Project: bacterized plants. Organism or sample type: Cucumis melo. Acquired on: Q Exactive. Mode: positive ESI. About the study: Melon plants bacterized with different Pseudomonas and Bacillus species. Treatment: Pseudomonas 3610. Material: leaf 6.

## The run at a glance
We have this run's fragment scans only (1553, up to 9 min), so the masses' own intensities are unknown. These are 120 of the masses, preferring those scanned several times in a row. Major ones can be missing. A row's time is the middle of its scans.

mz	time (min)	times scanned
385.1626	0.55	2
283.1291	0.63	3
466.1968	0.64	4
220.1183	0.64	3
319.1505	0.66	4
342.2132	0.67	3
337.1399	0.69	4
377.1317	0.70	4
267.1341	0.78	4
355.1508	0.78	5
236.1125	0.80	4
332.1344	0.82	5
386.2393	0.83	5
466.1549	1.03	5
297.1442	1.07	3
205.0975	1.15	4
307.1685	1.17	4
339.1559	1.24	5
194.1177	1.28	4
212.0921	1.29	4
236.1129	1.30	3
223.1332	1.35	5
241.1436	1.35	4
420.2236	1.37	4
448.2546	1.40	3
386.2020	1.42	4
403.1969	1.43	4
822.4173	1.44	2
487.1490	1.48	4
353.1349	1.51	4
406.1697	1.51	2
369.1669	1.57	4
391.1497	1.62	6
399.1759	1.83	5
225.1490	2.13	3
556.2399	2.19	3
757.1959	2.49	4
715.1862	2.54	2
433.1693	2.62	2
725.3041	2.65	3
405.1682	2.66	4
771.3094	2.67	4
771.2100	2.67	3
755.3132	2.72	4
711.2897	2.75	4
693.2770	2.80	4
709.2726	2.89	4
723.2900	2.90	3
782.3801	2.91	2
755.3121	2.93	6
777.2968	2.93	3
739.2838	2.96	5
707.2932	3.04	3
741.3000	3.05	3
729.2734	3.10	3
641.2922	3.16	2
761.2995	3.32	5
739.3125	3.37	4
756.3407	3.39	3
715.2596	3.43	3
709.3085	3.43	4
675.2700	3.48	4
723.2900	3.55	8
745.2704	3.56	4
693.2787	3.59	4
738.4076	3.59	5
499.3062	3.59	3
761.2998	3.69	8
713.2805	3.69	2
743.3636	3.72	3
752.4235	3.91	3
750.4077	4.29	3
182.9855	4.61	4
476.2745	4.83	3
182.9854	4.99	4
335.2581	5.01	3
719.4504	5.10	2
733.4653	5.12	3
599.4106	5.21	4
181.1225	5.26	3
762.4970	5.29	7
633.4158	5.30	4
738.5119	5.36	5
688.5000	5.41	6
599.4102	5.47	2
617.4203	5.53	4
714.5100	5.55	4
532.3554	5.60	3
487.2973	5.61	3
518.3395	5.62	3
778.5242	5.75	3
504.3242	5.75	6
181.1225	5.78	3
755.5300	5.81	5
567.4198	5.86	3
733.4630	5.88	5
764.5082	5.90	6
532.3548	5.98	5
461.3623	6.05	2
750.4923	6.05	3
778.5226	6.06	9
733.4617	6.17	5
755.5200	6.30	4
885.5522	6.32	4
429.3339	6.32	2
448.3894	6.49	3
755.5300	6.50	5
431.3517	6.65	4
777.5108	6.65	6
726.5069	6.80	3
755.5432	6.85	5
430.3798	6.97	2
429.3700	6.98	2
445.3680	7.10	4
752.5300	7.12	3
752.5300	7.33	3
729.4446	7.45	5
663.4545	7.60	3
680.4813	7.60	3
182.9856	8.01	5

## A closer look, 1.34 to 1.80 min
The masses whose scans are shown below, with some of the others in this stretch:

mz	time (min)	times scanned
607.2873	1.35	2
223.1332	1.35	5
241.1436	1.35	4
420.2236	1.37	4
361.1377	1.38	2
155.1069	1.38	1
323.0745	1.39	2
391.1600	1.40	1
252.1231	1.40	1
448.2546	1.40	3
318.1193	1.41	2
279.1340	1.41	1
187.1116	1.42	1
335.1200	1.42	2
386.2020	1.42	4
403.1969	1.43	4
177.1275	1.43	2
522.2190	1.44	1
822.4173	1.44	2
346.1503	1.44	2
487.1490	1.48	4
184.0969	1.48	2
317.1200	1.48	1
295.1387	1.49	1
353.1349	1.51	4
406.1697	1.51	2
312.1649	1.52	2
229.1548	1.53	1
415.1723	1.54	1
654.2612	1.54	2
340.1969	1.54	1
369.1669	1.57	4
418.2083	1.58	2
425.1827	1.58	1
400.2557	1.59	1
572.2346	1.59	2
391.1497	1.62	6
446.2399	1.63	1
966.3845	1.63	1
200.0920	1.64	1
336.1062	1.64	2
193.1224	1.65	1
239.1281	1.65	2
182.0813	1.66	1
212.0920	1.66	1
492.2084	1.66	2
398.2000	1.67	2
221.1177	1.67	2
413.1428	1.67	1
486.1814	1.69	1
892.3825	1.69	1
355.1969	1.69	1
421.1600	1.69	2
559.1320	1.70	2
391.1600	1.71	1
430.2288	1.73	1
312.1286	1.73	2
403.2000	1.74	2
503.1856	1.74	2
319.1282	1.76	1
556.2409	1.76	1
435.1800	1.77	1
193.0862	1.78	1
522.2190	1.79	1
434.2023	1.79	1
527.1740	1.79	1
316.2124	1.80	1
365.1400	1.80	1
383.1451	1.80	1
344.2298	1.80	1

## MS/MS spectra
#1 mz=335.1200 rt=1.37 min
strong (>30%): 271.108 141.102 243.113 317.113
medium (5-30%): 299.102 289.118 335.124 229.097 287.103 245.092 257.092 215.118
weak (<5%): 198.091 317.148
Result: Low-mass fragments fit 141.102 C7H13N2O+. Tentative formulas, best first: C17H17F2N2O3+ 0.15. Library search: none.

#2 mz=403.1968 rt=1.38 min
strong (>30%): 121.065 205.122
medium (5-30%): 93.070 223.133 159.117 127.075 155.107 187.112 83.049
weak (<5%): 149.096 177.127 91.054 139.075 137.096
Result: C19H31O9+; most likely C19H30O9 as [M+H]+. No structure assigned.
Peak assignments:
83.049 C5H7O+
93.070 C7H9+
121.065 C8H9O+
127.075 C7H11O2+
149.096 C10H13O+
155.107 C9H15O2+
159.117 C12H15+
187.112 C13H15O+
205.122 C13H17O2+
223.133 C13H19O3+

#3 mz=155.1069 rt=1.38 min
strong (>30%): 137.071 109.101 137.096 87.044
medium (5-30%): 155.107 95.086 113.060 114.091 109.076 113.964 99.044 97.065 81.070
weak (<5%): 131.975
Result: C9H15O2+; most likely C9H14O2 as [M+H]+. No structure assigned.
Peak assignments:
81.070 C6H9+
87.044 C4H7O2+
95.086 C7H11+
97.065 C6H9O+
99.044 C5H7O2+
109.101 C8H13+
113.060 C6H9O2+
137.096 C9H13O+
155.107 precursor

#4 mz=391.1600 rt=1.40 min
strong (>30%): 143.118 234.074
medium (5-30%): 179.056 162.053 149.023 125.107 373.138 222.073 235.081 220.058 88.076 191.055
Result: Low-mass fragments fit 143.118 C7H15N2O+, 125.107 C7H13N2+, 88.076 C4H10NO+. No formula scored well. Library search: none.

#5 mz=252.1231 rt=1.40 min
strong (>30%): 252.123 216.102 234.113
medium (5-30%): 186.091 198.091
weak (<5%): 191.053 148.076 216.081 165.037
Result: The ion is C13H18NO4+.
Peak assignments:
148.076 C9H10NO+
186.091 C12H12NO+
198.091 C13H12NO+
216.102 C13H14NO2+
234.113 C13H16NO3+
252.123 precursor

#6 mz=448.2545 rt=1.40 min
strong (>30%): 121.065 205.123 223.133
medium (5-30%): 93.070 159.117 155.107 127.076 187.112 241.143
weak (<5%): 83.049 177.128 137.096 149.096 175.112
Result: Tentative composition C21H38NO9+.
Peak assignments:
83.049 C5H7O+
93.070 C7H9+
121.065 C8H9O+
127.076 C7H11O2+
155.107 C9H15O2+
159.117 C12H15+
177.128 C12H17O+
187.112 C13H15O+
205.123 C13H17O2+
223.133 C13H19O3+
241.143 C13H21O4+

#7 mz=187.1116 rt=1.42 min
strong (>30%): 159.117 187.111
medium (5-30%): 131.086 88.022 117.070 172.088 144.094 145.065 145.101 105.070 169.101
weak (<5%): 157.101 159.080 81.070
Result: The ion is C13H15O+.
Peak assignments:
81.070 C6H9+
105.070 C8H9+
117.070 C9H9+
131.086 C10H11+
145.065 C10H9O+
145.101 C11H13+
157.101 C12H13+
159.080 C11H11O+
159.117 C12H15+
169.101 C13H13+
187.111 precursor

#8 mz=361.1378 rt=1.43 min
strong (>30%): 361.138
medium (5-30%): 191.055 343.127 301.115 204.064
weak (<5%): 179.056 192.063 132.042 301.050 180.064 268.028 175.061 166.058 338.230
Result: C16H22N2NaO6+; most likely C16H22N2O6 as [M+Na]+. No structure assigned. Another ion of the same compound would help confirm this.
Peak assignments:
132.042 C6H7NNaO+
175.061 C7H11O5+
179.056 C6H11O6+
191.055 C7H11O6+
192.063 C8H11NNaO3+
204.064 C9H11NNaO3+
301.115 C14H18N2NaO4+
343.127 C16H20N2NaO5+
361.138 precursor

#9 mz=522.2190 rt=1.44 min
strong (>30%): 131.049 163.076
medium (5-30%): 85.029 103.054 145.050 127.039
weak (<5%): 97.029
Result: C22H36NO13+; most likely C22H32O13 as [M+NH4]+. No structure assigned.
Peak assignments:
85.029 C4H5O2+
103.054 C8H7+
127.039 C6H7O3+
131.049 C9H7O+
145.050 C6H9O4+
163.076 C10H11O2+

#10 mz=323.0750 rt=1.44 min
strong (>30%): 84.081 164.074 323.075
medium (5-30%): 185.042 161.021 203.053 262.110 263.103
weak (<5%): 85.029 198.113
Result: Losses from the precursor: C6H10O5 to 161.021. Low-mass fragments fit 84.081 C5H10N+. No formula scored well. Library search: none.

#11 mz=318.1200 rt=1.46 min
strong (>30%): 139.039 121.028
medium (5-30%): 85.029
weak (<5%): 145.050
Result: [M+NH4]+ of C13H16O8; a weak lead is Benzoic acid + 1O, O-Hex, O=C(O)c1ccc(OC2OC(CO)C(O)C(O)C2O)cc1 or something close to it. Likely class: Organooxygen compounds.
Peak assignments:
85.029 C4H5O2+
121.028 C7H5O2+
139.039 C7H7O3+
Ranked candidates for C13H16O8 [M+NH4]+:
Benzoic acid + 1O, O-Hex, O=C(O)c1ccc(OC2OC(CO)C(O)C(O)C2O)cc1 (0.14)
glucosyl salicylate, O=C(OC1OC(CO)C(O)C(O)C1O)c1ccccc1O (0.04)
1-(4-Hydroxybenzoyl)glucose, O=C(OC1OC(CO)C(O)C(O)C1O)c1ccc(O)cc1 (0.04)
none of these (0.78)

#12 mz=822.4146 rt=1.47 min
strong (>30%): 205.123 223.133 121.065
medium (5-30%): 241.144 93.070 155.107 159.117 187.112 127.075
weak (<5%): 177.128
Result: Low-mass fragments fit 159.117 C12H15+, 155.107 C9H15O2+, 127.075 C7H11O2+, 121.065 C8H9O+, 93.070 C7H9+. No formula scored well. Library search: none.

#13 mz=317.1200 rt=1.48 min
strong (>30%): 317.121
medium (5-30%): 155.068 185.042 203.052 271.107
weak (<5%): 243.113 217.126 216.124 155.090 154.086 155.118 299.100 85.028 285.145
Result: C12H22NaO8+; most likely C12H22O8 as [M+Na]+. No structure assigned.
Peak assignments:
85.028 C4H5O2+
155.068 C6H12NaO3+
185.042 C6H10NaO5+
203.052 C6H12NaO6+
317.121 precursor

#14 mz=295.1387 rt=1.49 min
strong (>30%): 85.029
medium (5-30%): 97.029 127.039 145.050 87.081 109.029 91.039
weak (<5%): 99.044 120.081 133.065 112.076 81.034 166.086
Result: Appears at about the same time as scan 13, and together they fit one molecule, C12H22O8, as [M+Na]+ there and [M+H]+ here. That would make the ion C12H23O8+.
Peak assignments:
85.029 C4H5O2+
87.081 C5H11O+
91.039 C3H7O3+
97.029 C5H5O2+
99.044 C5H7O2+
109.029 C6H5O2+
127.039 C6H7O3+
133.065 C9H9O+
145.050 C6H9O4+

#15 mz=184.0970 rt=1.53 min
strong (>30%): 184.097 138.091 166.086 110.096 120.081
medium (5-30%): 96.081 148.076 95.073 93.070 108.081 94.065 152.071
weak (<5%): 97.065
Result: C9H14NO3+; most likely C9H13NO3 as [M+H]+. No structure assigned.
Peak assignments:
93.070 C7H9+
94.065 C6H8N+
96.081 C6H10N+
108.081 C7H10N+
110.096 C7H12N+
120.081 C8H10N+
138.091 C8H12NO+
148.076 C9H10NO+
152.071 C8H10NO2+
166.086 C9H12NO2+
184.097 precursor
Ranked candidates for C9H13NO3 [M+H]+:
2-(2,5-dimethylpyrrol-1-yl)-3-hydroxypropanoic acid, Cc1ccc(C)n1C(CO)C(=O)O (0.44)
3-(2,4-dimethyl-1H-pyrrol-3-yl)-2-hydroxypropanoic acid, Cc1c[nH]c(C)c1CC(O)C(=O)O (0.20)
none of these (0.36)

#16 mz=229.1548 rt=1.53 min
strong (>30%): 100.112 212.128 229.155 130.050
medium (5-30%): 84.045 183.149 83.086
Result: C11H21N2O3+; most likely C11H20N2O3 as [M+H]+. No structure assigned. Likely class: Carboxylic acids and derivatives.
Peak assignments:
83.086 C6H11+
84.045 C4H6NO+
100.112 C6H14N+
130.050 C5H8NO3+
183.149 C10H19N2O+
212.128 C11H18NO3+
229.155 precursor
Ranked candidates for C11H20N2O3 [M+H]+:
2-amino-5-(cyclohexylamino)-5-oxopentanoic acid, NC(CCC(=O)NC1CCCCC1)C(=O)O (0.49)
none of these (0.51)

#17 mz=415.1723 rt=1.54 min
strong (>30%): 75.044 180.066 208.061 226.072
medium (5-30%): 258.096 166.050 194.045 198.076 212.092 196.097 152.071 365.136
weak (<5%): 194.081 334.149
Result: Losses from the precursor: C8H13NO5 to 212.092. Low-mass fragments fit 152.071 C8H10NO2+, 75.044 C3H7O2+. Tentative formulas, best first: C18H27N2O9+ 0.19. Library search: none.

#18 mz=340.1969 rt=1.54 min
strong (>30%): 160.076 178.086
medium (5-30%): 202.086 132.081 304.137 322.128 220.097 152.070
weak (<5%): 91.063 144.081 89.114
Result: Tentative formulas, best first: C14H30NO8+ 0.54. If right, neutral C14H26O8, [M+NH4]+. If C14H30NO8+: fragment formulas: 178.086 C10H12NO2+, 160.076 C10H10NO+, 152.070 C8H10NO2+. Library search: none.

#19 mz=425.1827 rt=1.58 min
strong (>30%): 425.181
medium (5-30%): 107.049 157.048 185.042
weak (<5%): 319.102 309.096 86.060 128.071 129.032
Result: Low-mass fragments fit 107.049 C7H7O+, 86.060 C4H8NO+. No formula scored well. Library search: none.

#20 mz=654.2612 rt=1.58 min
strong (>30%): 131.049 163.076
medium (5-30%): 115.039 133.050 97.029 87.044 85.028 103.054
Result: C27H44NO17+; most likely C27H40O17 as [M+NH4]+. No structure assigned. Likely class: Fatty Acyls.
Peak assignments:
85.028 C4H5O2+
87.044 C4H7O2+
97.029 C5H5O2+
103.054 C8H7+
115.039 C5H7O3+
131.049 C9H7O+
133.050 C5H9O4+
163.076 C10H11O2+
Ranked candidates for C27H40O17 [M+NH4]+:
COc1cc(C=CCOC2OC(COC3OCC(O)(CO)C3O)C(O)C(O)C2O)ccc1OC1OC(CO)C(O)C(O)C1O (in silico) (0.05)
COc1cc(C=CCOC2OC(CO)C(O)C(O)C2O)ccc1OC1OC(CO)C(O)C(OC2OCC(O)(CO)C2O)C1O (in silico) (0.04)
COc1cc(C=CCOC2OC(CO)C(O)C(O)C2O)ccc1OC1OC(COC2OCC(O)(CO)C2O)C(O)C(O)C1O (in silico) (0.03)
COc1cc(C=CCOC2OC(CO)C(O)C(O)C2O)ccc1OC1OC(CO)C(O)C(O)C1OC1OCC(O)(CO)C1O (in silico) (0.03)
none of these (0.85)

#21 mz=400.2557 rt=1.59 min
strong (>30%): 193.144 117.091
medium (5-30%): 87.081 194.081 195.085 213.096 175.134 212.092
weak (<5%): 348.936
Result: Tentative composition C17H38NO9+.
Peak assignments:
87.081 C5H11O+
117.091 C6H13O2+
175.134 C9H19O3+
193.144 C9H21O4+
194.081 C10H12NO3+
212.092 C10H14NO4+

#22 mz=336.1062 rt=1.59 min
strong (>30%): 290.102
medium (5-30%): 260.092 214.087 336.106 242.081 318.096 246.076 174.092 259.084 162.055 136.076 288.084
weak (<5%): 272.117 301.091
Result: C16H18NO7+; most likely C16H17NO7 as [M+H]+. No structure assigned.
Peak assignments:
136.076 C8H10NO+
162.055 C9H8NO2+
174.092 C11H12NO+
214.087 C13H12NO2+
242.081 C14H12NO3+
246.076 C13H12NO4+
260.092 C14H14NO4+
290.102 C15H16NO5+
318.096 C16H16NO6+
336.106 precursor
Ranked candidates for C16H17NO7 [M+H]+:
Salfredin A7, CC(C(=O)O)C1Cc2c(cc3c(c2O)CN(C(C)C(=O)O)C3=O)O1 (0.13)
CCN1C(=O)c2c(cc3c(c2O)OCO3)C2=CC(O)C(O)C(O)C21 (0.03)
none of these (0.84)

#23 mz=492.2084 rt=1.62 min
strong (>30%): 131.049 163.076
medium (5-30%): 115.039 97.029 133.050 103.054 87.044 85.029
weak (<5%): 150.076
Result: C21H34NO12+; most likely C21H30O12 as [M+NH4]+. No structure assigned.
Peak assignments:
85.029 C4H5O2+
87.044 C4H7O2+
97.029 C5H5O2+
103.054 C8H7+
115.039 C5H7O3+
131.049 C9H7O+
133.050 C5H9O4+
150.076 C5H12NO4+
163.076 C10H11O2+
Ranked candidates for C21H30O12 [M+NH4]+:
COc1cc(C=CCO)ccc1OC1OC(CO)C(O)C(OC2OCC(O)(CO)C2O)C1O (0.06)
COc1cc(C=CCOC2OC(COC3OCC(O)(CO)C3O)C(O)C(O)C2O)ccc1O (0.04)
COc1cc(C=CCO)ccc1OC1OC(COC2OCC(O)(CO)C2O)C(O)C(O)C1O (0.04)
none of these (0.86)

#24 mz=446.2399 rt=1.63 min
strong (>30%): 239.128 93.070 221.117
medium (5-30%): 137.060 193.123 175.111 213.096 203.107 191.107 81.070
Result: Low-mass fragments fit 137.060 C8H9O2+, 93.070 C7H9+, 81.070 C6H9+. No formula scored well. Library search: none.

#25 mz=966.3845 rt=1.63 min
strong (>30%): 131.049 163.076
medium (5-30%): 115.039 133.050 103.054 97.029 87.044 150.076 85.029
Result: Appears at about the same time as scan 23, and the two masses fit one molecule, C21H30O12, as [M+NH4]+ there and [2M+NH4]+ here. So this ion is probably C42H64NO24+.
Peak assignments:
85.029 C4H5O2+
87.044 C4H7O2+
97.029 C5H5O2+
103.054 C8H7+
115.039 C5H7O3+
131.049 C9H7O+
133.050 C5H9O4+
150.076 C5H12NO4+
163.076 C10H11O2+

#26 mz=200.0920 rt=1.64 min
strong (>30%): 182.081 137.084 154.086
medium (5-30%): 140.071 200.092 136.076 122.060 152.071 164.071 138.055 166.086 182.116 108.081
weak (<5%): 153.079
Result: C9H14NO4+; most likely C9H13NO4 as [M+H]+. No structure assigned. Likely class: Pyridines and derivatives.
Peak assignments:
108.081 C7H10N+
122.060 C7H8NO+
136.076 C8H10NO+
137.084 C8H11NO+•
138.055 C7H8NO2+
140.071 C7H10NO2+
152.071 C8H10NO2+
154.086 C8H12NO2+
164.071 C9H10NO2+
182.081 C9H12NO3+
200.092 precursor
Ranked candidates for C9H13NO4 [M+H]+:
COc1c(CO)c(CO)c[n+]([O-])c1C (in silico) (0.15)
none of these (0.85)

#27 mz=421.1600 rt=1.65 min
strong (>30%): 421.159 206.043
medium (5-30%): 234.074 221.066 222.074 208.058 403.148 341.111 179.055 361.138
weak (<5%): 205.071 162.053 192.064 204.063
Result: Appears at about the same time as scan 26, and together they fit one molecule, C9H13NO4, as [M+H]+ there and [2M+Na]+ here. The ion is then C18H26N2NaO8+.
Peak assignments:
162.053 C7H9NNaO2+
179.055 C6H11O6+
192.064 C8H11NNaO3+
204.063 C9H11NNaO3+
205.071 C8H13O6+
206.043 C8H9NNaO4+
208.058 C8H11NNaO4+
221.066 C8H13O7+
222.074 C9H13NNaO4+
234.074 C10H13NNaO4+
361.138 C16H22N2NaO6+
403.148 C18H24N2NaO7+
421.159 precursor

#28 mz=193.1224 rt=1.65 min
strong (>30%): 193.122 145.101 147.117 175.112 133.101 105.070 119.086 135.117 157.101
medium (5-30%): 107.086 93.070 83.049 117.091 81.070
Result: The ion is C12H17O2+.
Peak assignments:
81.070 C6H9+
83.049 C5H7O+
93.070 C7H9+
105.070 C8H9+
107.086 C8H11+
117.091 C6H13O2+
119.086 C9H11+
133.101 C10H13+
135.117 C10H15+
145.101 C11H13+
147.117 C11H15+
157.101 C12H13+
175.112 C12H15O+
193.122 precursor

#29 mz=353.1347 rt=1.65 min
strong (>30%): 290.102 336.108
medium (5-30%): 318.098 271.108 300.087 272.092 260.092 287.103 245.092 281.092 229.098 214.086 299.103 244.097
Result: The ion is C16H21N2O7+.
Peak assignments:
214.086 C13H12NO2+
229.098 C13H13N2O2+
244.097 C14H14NO3+
245.092 C13H13N2O3+
260.092 C14H14NO4+
271.108 C15H15N2O3+
272.092 C15H14NO4+
281.092 C16H13N2O3+
287.103 C15H15N2O4+
290.102 C15H16NO5+
299.103 C16H15N2O4+
300.087 C16H14NO5+
318.098 C16H16NO6+
336.108 C16H18NO7+

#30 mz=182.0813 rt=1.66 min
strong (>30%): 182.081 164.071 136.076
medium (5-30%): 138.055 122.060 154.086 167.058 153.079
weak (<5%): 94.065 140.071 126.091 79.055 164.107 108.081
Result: Comes out with scan 26, and the two masses fit one molecule, C9H13NO4, as [M+H]+ there and [M+H-H2O]+ here. That would make the ion C9H12NO3+.
Peak assignments:
79.055 C6H7+
108.081 C7H10N+
122.060 C7H8NO+
126.091 C7H12NO+
136.076 C8H10NO+
138.055 C7H8NO2+
140.071 C7H10NO2+
154.086 C8H12NO2+
164.071 C9H10NO2+
182.081 precursor

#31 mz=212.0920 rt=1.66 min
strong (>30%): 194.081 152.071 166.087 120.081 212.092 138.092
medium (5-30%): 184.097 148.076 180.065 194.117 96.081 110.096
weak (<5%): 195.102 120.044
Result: The ion is C10H14NO4+.
Peak assignments:
96.081 C6H10N+
110.096 C7H12N+
120.081 C8H10N+
138.092 C8H12NO+
148.076 C9H10NO+
152.071 C8H10NO2+
166.087 C9H12NO2+
180.065 C9H10NO3+
184.097 C9H14NO3+
194.081 C10H12NO3+
212.092 precursor

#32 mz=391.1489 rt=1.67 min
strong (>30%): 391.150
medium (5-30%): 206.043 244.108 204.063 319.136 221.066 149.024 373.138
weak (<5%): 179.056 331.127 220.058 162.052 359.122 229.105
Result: Losses from the precursor: H2O to 373.138, CH4O to 359.122, C2H4O2 to 331.127. Tentative formulas, best first: C15H29NaO8P+ 0.49. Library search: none.

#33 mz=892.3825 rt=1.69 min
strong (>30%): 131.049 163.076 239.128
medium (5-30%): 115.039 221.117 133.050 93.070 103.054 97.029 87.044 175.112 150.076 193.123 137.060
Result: Low-mass fragments fit 150.076 C5H12NO4+, 115.039 C5H7O3+, 103.054 C8H7+, 97.029 C5H5O2+, 93.070 C7H9+, 87.044 C4H7O2+. No formula scored well. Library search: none.

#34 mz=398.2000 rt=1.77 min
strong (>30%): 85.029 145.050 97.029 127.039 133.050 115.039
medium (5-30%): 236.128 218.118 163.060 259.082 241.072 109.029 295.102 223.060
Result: The ion is C16H32NO10+.
Peak assignments:
85.029 C4H5O2+
97.029 C5H5O2+
109.029 C6H5O2+
115.039 C5H7O3+
127.039 C6H7O3+
133.050 C5H9O4+
145.050 C6H9O4+
163.060 C6H11O5+
218.118 C13H16NO2+
236.128 C13H18NO3+
295.102 C11H19O9+

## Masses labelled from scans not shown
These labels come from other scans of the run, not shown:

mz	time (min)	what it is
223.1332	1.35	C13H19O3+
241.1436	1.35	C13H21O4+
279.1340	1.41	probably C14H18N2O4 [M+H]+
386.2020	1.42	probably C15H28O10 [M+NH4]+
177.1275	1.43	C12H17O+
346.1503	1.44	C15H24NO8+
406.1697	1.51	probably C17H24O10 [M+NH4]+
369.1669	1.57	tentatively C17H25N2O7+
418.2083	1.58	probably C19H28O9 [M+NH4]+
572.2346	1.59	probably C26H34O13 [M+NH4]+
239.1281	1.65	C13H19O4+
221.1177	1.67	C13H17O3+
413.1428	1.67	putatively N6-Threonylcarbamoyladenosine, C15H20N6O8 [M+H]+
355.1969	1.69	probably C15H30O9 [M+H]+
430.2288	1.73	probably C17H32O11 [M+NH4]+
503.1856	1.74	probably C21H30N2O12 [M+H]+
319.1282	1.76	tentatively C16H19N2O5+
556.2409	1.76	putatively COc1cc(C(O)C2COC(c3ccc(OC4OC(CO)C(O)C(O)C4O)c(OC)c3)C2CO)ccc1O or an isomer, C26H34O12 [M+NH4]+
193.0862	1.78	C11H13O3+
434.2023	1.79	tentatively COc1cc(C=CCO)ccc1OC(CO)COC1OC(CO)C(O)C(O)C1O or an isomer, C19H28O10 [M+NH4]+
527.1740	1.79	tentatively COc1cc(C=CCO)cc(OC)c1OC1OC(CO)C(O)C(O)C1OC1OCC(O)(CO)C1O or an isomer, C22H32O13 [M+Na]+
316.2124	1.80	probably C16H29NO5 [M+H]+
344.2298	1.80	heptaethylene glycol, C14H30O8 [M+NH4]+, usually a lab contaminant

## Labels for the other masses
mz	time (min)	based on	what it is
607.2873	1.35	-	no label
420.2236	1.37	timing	probably [M+NH4]+ of the molecule that gives 403.1969 (C19H30O9)
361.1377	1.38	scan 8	probably C16H22N2O6 [M+Na]+
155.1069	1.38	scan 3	probably C9H14O2 [M+H]+
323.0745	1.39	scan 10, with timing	probably [M+Na]+ of the molecule that gives 318.1193 (tentatively Benzoic acid + 1O, O-Hex or an isomer)
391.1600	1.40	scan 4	no label
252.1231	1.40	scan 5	C13H18NO4+
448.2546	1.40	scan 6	tentatively C21H38NO9+
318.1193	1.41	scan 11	tentatively Benzoic acid + 1O, O-Hex or an isomer, C13H16O8 [M+NH4]+
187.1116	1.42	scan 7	C13H15O+
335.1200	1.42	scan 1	no label
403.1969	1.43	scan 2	probably C19H30O9 [M+H]+
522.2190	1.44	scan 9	probably C22H32O13 [M+NH4]+
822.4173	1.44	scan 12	no label
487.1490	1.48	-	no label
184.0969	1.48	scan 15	probably C9H13NO3 [M+H]+
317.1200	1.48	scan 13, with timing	probably [M+Na]+ of the molecule that gives 295.1387 (C12H22O8)
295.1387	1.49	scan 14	probably C12H22O8 [M+H]+
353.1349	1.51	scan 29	C16H21N2O7+
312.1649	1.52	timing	probably [M+NH4]+ of the molecule that gives 295.1387 (C12H22O8)
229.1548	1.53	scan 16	probably C11H20N2O3 [M+H]+
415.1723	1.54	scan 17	no label
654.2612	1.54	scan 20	probably C27H40O17 [M+NH4]+
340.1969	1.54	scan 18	no label
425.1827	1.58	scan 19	no label
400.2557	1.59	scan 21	tentatively C17H38NO9+
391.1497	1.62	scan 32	no label
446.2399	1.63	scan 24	no label
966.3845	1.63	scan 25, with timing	probably [2M+NH4]+ of the molecule that gives 492.2084 (C21H30O12)
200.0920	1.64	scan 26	probably C9H13NO4 [M+H]+
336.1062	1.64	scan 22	probably C16H17NO7 [M+H]+
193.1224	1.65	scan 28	C12H17O2+
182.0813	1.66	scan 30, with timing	probably [M+H-H2O]+ of the molecule that gives 200.0920 (C9H13NO4)
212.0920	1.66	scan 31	C10H14NO4+
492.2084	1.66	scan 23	probably C21H30O12 [M+NH4]+
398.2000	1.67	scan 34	C16H32NO10+
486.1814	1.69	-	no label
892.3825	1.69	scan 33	no label
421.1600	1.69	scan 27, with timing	probably [2M+Na]+ of the molecule that gives 200.0920 (C9H13NO4)
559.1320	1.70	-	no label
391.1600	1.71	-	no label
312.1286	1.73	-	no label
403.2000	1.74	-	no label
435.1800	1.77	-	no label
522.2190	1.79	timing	probably [M+NH4]+ of the molecule that gives 527.1740 (C22H32O13)
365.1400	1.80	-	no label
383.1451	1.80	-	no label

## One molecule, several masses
- At 1.41 min, 2 masses probably come from one molecule, tentatively Benzoic acid + 1O, O-Hex or an isomer (C13H16O8): 318.1193 [M+NH4]+ and 323.0745 [M+Na]+.
- At 1.43 min, 2 masses probably come from one molecule, C19H30O9: 403.1969 [M+H]+ and 420.2236 [M+NH4]+.
- At 1.49 min, 3 masses probably come from one molecule, C12H22O8: 295.1387 [M+H]+, 317.1200 [M+Na]+ and 312.1649 [M+NH4]+.
- At 1.64 min, 3 masses probably come from one molecule, C9H13NO4: 200.0920 [M+H]+, 182.0813 [M+H-H2O]+ and 421.1600 [2M+Na]+.
- At 1.66 min, 2 masses probably come from one molecule, C21H30O12: 492.2084 [M+NH4]+ and 966.3845 [2M+NH4]+.
- At 1.79 min, 2 masses probably come from one molecule, tentatively COc1cc(C=CCO)cc(OC)c1OC1OC(CO)C(O)C(O)C1OC1OCC(O)(CO)C1O or an isomer (C22H32O13): 527.1740 [M+Na]+ and 522.2190 [M+NH4]+.